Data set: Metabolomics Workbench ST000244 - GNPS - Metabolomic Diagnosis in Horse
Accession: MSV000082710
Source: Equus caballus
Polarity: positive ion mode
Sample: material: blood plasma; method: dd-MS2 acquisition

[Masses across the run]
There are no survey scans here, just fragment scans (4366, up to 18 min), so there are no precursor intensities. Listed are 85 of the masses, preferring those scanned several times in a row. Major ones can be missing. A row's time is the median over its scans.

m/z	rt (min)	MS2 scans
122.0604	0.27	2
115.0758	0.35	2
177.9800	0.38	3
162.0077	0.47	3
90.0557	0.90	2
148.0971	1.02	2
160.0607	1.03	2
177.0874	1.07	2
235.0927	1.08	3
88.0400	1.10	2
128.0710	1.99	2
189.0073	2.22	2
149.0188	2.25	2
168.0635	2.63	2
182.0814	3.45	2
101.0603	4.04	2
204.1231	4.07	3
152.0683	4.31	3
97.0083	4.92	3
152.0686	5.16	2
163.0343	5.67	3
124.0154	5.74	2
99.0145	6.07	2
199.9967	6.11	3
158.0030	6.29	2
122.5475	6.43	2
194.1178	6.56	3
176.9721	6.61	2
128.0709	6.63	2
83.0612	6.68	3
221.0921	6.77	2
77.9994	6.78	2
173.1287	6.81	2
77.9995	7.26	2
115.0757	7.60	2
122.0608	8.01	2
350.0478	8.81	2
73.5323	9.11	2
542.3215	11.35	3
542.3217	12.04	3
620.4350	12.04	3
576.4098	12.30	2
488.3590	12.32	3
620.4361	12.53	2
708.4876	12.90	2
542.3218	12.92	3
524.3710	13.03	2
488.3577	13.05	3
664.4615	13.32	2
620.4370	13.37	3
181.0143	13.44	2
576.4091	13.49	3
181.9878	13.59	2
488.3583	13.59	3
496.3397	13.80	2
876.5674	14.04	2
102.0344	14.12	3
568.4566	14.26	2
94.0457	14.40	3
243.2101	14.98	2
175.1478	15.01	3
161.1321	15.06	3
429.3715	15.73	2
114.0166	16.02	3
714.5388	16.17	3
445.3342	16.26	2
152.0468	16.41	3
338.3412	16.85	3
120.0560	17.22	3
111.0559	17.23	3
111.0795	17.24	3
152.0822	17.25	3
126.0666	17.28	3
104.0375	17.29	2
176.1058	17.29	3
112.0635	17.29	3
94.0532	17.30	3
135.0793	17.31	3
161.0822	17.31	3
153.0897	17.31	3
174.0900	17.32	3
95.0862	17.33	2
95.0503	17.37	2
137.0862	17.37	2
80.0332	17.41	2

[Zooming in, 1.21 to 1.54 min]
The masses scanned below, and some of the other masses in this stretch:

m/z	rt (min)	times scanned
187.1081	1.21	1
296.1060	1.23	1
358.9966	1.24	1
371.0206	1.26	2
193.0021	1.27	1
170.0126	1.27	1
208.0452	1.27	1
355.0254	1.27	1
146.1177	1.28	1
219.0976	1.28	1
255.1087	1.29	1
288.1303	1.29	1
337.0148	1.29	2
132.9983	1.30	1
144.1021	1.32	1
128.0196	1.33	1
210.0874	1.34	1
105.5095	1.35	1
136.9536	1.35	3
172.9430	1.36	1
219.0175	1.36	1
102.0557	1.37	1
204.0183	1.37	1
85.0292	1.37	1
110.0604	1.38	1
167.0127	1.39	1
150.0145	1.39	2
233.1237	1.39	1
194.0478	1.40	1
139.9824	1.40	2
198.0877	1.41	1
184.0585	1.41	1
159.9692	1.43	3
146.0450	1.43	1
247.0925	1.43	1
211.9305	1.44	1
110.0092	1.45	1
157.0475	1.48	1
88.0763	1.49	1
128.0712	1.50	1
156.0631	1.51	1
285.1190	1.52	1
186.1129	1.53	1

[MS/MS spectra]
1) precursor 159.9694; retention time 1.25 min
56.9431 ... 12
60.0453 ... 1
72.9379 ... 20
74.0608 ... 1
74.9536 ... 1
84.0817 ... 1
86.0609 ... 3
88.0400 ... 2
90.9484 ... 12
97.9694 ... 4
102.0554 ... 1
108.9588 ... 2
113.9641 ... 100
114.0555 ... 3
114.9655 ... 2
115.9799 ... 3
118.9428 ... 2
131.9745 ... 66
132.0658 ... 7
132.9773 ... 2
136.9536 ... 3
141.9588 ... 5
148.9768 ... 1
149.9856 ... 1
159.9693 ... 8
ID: Reads as inorganic or metal-containing ion.

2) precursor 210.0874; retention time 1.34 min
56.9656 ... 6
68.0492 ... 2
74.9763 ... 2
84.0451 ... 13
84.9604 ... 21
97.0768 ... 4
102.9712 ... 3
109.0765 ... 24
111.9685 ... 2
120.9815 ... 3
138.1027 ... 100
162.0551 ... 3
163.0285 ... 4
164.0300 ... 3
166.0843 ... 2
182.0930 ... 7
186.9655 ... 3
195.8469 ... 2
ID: Best ion formula, uncertain: C9H12N3O3+.
Peak assignments: m/z 182.0930 C8H12N3O2+ (CO lost); m/z 138.1027 C7H12N3+ (C2O3 lost); m/z 109.0765 C6H9N2+ (C3H3NO3 lost); m/z 97.0768 C5H9N2+ (C4H3NO3 lost); m/z 84.0451 C4H6NO+ (C5H6N2O2 lost)

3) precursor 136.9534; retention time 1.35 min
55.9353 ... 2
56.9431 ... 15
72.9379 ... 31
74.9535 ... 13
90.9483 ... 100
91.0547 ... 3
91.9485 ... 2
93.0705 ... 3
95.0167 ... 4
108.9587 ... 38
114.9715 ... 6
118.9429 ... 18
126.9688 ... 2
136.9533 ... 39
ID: Reads as inorganic or metal-containing ion.

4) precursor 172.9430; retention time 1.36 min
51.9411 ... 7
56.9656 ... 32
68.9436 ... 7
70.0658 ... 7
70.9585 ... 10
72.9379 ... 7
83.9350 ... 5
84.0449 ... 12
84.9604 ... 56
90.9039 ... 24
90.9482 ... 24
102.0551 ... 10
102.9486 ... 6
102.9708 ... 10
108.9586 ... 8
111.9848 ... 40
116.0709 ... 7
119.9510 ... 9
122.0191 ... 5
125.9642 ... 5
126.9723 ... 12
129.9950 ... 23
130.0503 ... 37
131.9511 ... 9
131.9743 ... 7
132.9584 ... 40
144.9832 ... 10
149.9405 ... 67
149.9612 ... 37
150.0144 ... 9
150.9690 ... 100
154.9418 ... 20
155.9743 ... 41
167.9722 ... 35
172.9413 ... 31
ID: Unknown.

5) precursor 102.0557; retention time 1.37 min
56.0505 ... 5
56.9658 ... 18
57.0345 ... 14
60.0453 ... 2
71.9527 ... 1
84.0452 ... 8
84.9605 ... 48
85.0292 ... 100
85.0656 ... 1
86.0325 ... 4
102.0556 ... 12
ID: Ion formula C4H8NO2+; adduct and structure open.
Peak assignments: m/z 102.0556 precursor; m/z 85.0292 C4H5O2+ (NH3 lost); m/z 84.0452 C4H6NO+ (H2O lost); m/z 57.0345 C3H5O+ (CH3NO lost); m/z 56.0505 C3H6N+ (CH2O2 lost)

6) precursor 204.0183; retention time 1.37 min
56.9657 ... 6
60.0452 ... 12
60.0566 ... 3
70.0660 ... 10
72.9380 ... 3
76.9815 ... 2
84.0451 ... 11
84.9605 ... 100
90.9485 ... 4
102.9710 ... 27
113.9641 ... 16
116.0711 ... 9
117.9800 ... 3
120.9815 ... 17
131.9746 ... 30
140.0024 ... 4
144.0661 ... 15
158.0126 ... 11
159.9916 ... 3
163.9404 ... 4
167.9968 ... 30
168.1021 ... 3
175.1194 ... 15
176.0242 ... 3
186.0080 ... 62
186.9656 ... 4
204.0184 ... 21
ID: Likely calcium adduct ion: CaC5H10NO5+.

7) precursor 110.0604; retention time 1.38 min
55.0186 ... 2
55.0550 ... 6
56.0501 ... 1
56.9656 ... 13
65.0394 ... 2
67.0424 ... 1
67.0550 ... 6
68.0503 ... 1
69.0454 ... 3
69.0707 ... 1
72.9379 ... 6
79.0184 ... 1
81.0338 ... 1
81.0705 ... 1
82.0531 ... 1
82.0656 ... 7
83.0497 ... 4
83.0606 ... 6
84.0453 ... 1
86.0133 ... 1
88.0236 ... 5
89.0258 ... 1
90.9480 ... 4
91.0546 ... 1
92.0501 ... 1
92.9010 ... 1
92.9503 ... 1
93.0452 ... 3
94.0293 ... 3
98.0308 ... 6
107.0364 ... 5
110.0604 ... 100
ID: Best ion formula, uncertain: C6H8NO+.

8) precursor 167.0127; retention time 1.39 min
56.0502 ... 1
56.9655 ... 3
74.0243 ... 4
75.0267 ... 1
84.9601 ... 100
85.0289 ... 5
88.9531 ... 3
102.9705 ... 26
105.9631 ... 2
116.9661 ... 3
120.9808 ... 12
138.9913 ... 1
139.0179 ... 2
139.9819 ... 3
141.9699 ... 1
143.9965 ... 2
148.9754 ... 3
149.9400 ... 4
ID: Reads as inorganic or metal-containing ion.

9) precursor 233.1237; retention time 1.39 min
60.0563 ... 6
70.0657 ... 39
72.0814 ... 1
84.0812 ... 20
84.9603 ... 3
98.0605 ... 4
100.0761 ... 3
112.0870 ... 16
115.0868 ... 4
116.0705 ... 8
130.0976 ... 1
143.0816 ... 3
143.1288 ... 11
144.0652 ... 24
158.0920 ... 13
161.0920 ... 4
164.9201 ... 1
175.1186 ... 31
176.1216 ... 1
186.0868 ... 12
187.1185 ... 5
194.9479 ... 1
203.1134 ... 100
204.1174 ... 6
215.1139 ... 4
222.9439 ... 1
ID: Best ion formula, uncertain: C8H17N4O4+.
Peak assignments: m/z 203.1134 C7H15N4O3+ (CH2O lost); m/z 187.1185 C7H15N4O2+ (CH2O2 lost); m/z 186.0868 C7H12N3O3+ (CH5NO lost); m/z 175.1186 C6H15N4O2+ (C2H2O2 lost); m/z 158.0920 C6H12N3O2+ (C2H5NO2 lost); m/z 144.0652 C6H10NO3+ (C2H7N3O lost); m/z 143.1288 C6H15N4+ (C2H2O4 lost); m/z 116.0705 C5H10NO2+ (C3H7N3O2 lost); m/z 112.0870 C5H10N3+ (C3H7NO4 lost); m/z 84.0812 C5H10N+ (C3H7N3O4 lost); m/z 70.0657 C4H8N+ (C4H9N3O4 lost)

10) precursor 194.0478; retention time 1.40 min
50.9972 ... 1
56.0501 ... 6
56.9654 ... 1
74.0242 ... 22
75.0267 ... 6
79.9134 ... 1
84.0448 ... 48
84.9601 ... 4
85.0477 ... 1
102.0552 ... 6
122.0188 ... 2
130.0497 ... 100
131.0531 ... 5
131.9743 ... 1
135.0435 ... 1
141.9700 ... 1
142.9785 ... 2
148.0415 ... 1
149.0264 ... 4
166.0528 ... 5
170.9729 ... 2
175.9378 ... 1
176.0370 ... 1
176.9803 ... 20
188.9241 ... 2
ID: C6H12NO4S+; most likely C6H11NO4S as [M+H]+. No structure assigned. Likely class: Carboxylic acids and derivatives.
Peak assignments: m/z 166.0528 C5H12NO3S+ (CO lost); m/z 149.0264 C5H9O3S+ (CH3NO lost); m/z 130.0497 C5H8NO3+ (CH4OS lost); m/z 102.0552 C4H8NO2+ (C2H4O2S lost); m/z 84.0448 C4H6NO+ (C2H6O3S lost); m/z 74.0242 C2H4NO2+ (C4H8O2S lost); m/z 56.0501 C3H6N+ (C3H6O4S lost)

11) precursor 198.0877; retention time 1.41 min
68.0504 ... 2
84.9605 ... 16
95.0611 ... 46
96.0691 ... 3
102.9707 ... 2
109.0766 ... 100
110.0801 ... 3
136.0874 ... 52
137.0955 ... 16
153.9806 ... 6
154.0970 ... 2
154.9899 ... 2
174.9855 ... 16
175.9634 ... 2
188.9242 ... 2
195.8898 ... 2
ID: C8H12N3O3+; most likely C8H11N3O3 as [M+H]+. No structure assigned.
Peak assignments: m/z 137.0955 C7H11N3+•; m/z 136.0874 C7H10N3+ (CH2O3 lost); m/z 109.0766 C6H9N2+ (C2H3NO3 lost); m/z 95.0611 C5H7N2+ (C3H5NO3 lost)

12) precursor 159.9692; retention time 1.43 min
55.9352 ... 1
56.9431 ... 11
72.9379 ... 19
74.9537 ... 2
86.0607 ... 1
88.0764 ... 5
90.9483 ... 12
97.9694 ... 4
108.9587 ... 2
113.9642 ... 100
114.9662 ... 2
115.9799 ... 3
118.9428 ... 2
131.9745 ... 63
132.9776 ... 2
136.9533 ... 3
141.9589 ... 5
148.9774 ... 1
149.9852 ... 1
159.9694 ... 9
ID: Reads as inorganic or metal-containing ion.

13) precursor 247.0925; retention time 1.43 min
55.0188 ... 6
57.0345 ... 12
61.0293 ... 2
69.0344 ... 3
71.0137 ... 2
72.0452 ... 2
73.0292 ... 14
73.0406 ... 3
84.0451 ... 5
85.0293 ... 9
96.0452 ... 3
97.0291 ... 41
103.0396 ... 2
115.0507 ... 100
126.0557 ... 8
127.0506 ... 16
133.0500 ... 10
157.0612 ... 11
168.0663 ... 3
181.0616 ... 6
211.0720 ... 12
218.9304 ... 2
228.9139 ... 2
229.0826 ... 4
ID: Likely 5,6-Dihydrouridine, O=C1CCN(C2OC(CO)C(O)C2O)C(=O)N1 (C9H14N2O6, [M+H]+). Likely class: Organooxygen compounds.
Candidates for C9H14N2O6 [M+H]+, with the chance of each: 5,6-Dihydrouridine, O=C1CCN(C2OC(CO)C(O)C2O)C(=O)N1, p=0.71; something else, p=0.29
Peak assignments: m/z 211.0720 C9H11N2O4+ (2 H2O lost); m/z 181.0616 C8H9N2O3+; m/z 157.0612 C6H9N2O3+ (C3H6O3 lost); m/z 133.0500 C5H9O4+ (piece *C1OC(CO)C(O)C1O); m/z 127.0506 C5H7N2O2+ (C4H8O4 lost); m/z 126.0557 C6H8NO2+ (C3H7NO4 lost); m/z 115.0507 C4H7N2O2+ (piece *N1CCC(=O)NC1=O); m/z 97.0291 C5H5O2+ (C4H10N2O4 lost); m/z 85.0293 C4H5O2+ (C5H10N2O4 lost); m/z 84.0451 C4H6NO+ (C5H9NO5 lost); m/z 73.0292 C3H5O2+ (C6H10N2O4 lost); m/z 57.0345 C3H5O+ (C6H10N2O5 lost); m/z 55.0188 C3H3O+ (C6H12N2O5 lost)

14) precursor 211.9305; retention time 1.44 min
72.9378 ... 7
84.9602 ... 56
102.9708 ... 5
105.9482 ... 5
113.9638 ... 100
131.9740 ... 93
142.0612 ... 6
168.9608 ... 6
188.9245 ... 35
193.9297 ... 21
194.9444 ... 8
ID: Reads as inorganic or metal-containing ion.

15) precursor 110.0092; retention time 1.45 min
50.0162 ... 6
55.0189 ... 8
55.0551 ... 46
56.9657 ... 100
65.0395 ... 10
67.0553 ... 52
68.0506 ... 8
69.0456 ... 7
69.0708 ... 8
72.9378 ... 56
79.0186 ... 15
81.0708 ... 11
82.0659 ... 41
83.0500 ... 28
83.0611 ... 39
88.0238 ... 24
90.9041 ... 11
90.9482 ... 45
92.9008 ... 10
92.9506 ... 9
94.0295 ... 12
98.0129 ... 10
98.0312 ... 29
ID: Unknown.

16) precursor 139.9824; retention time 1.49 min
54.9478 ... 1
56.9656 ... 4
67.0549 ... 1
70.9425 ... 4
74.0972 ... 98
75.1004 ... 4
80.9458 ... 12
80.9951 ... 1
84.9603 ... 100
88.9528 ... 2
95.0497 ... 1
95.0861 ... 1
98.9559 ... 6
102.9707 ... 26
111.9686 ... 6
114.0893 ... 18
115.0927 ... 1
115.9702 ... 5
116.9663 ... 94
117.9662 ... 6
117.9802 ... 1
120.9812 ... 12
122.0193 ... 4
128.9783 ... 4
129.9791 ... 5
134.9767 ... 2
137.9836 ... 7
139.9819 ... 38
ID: Reads as inorganic or metal-containing ion.

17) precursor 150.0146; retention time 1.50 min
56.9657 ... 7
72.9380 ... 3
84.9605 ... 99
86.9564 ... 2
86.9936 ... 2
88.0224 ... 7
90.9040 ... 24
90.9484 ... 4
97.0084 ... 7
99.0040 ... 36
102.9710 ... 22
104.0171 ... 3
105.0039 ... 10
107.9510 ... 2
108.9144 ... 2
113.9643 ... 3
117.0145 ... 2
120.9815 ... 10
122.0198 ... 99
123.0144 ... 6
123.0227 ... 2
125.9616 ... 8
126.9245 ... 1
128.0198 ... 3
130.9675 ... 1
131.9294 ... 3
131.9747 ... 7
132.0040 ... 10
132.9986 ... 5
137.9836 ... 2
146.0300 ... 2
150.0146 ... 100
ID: Reads as inorganic or metal-containing ion.

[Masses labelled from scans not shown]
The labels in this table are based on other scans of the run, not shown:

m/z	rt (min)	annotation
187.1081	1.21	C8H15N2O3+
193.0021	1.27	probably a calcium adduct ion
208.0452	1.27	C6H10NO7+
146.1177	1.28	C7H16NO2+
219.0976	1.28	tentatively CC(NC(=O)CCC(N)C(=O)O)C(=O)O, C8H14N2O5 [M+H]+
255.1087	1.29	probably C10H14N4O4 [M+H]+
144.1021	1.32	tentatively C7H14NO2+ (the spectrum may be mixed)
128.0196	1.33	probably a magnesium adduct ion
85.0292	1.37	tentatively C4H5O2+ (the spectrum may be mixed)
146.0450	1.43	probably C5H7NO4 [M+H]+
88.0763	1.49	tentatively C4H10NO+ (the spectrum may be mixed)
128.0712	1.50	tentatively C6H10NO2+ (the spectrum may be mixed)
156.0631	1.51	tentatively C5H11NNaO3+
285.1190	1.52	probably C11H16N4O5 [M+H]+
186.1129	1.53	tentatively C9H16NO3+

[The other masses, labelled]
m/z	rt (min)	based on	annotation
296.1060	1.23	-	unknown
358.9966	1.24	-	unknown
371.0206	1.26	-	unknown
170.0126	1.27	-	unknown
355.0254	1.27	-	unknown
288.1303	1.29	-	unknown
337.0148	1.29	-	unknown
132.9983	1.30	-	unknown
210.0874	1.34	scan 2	tentatively C9H12N3O3+
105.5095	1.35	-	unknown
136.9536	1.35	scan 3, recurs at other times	probably an inorganic or metal-containing ion (perhaps background, or a peak's tail)
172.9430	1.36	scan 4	unknown
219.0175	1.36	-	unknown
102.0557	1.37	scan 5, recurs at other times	C4H8NO2+ (perhaps background, or a peak's tail)
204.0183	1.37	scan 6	probably a calcium adduct ion
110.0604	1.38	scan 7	tentatively C6H8NO+
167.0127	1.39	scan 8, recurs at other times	probably an inorganic or metal-containing ion (perhaps background, or a peak's tail)
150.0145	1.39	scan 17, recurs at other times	probably an inorganic or metal-containing ion (perhaps background, or a peak's tail)
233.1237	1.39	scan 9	tentatively C8H17N4O4+
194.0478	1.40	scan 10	probably C6H11NO4S [M+H]+
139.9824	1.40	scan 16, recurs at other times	probably an inorganic or metal-containing ion (perhaps background, or a peak's tail)
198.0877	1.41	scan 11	probably C8H11N3O3 [M+H]+
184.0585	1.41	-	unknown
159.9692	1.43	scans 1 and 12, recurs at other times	probably an inorganic or metal-containing ion (perhaps background, or a peak's tail)
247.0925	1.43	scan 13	likely 5,6-Dihydrouridine, C9H14N2O6 [M+H]+
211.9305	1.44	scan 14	probably an inorganic or metal-containing ion
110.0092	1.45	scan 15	unknown
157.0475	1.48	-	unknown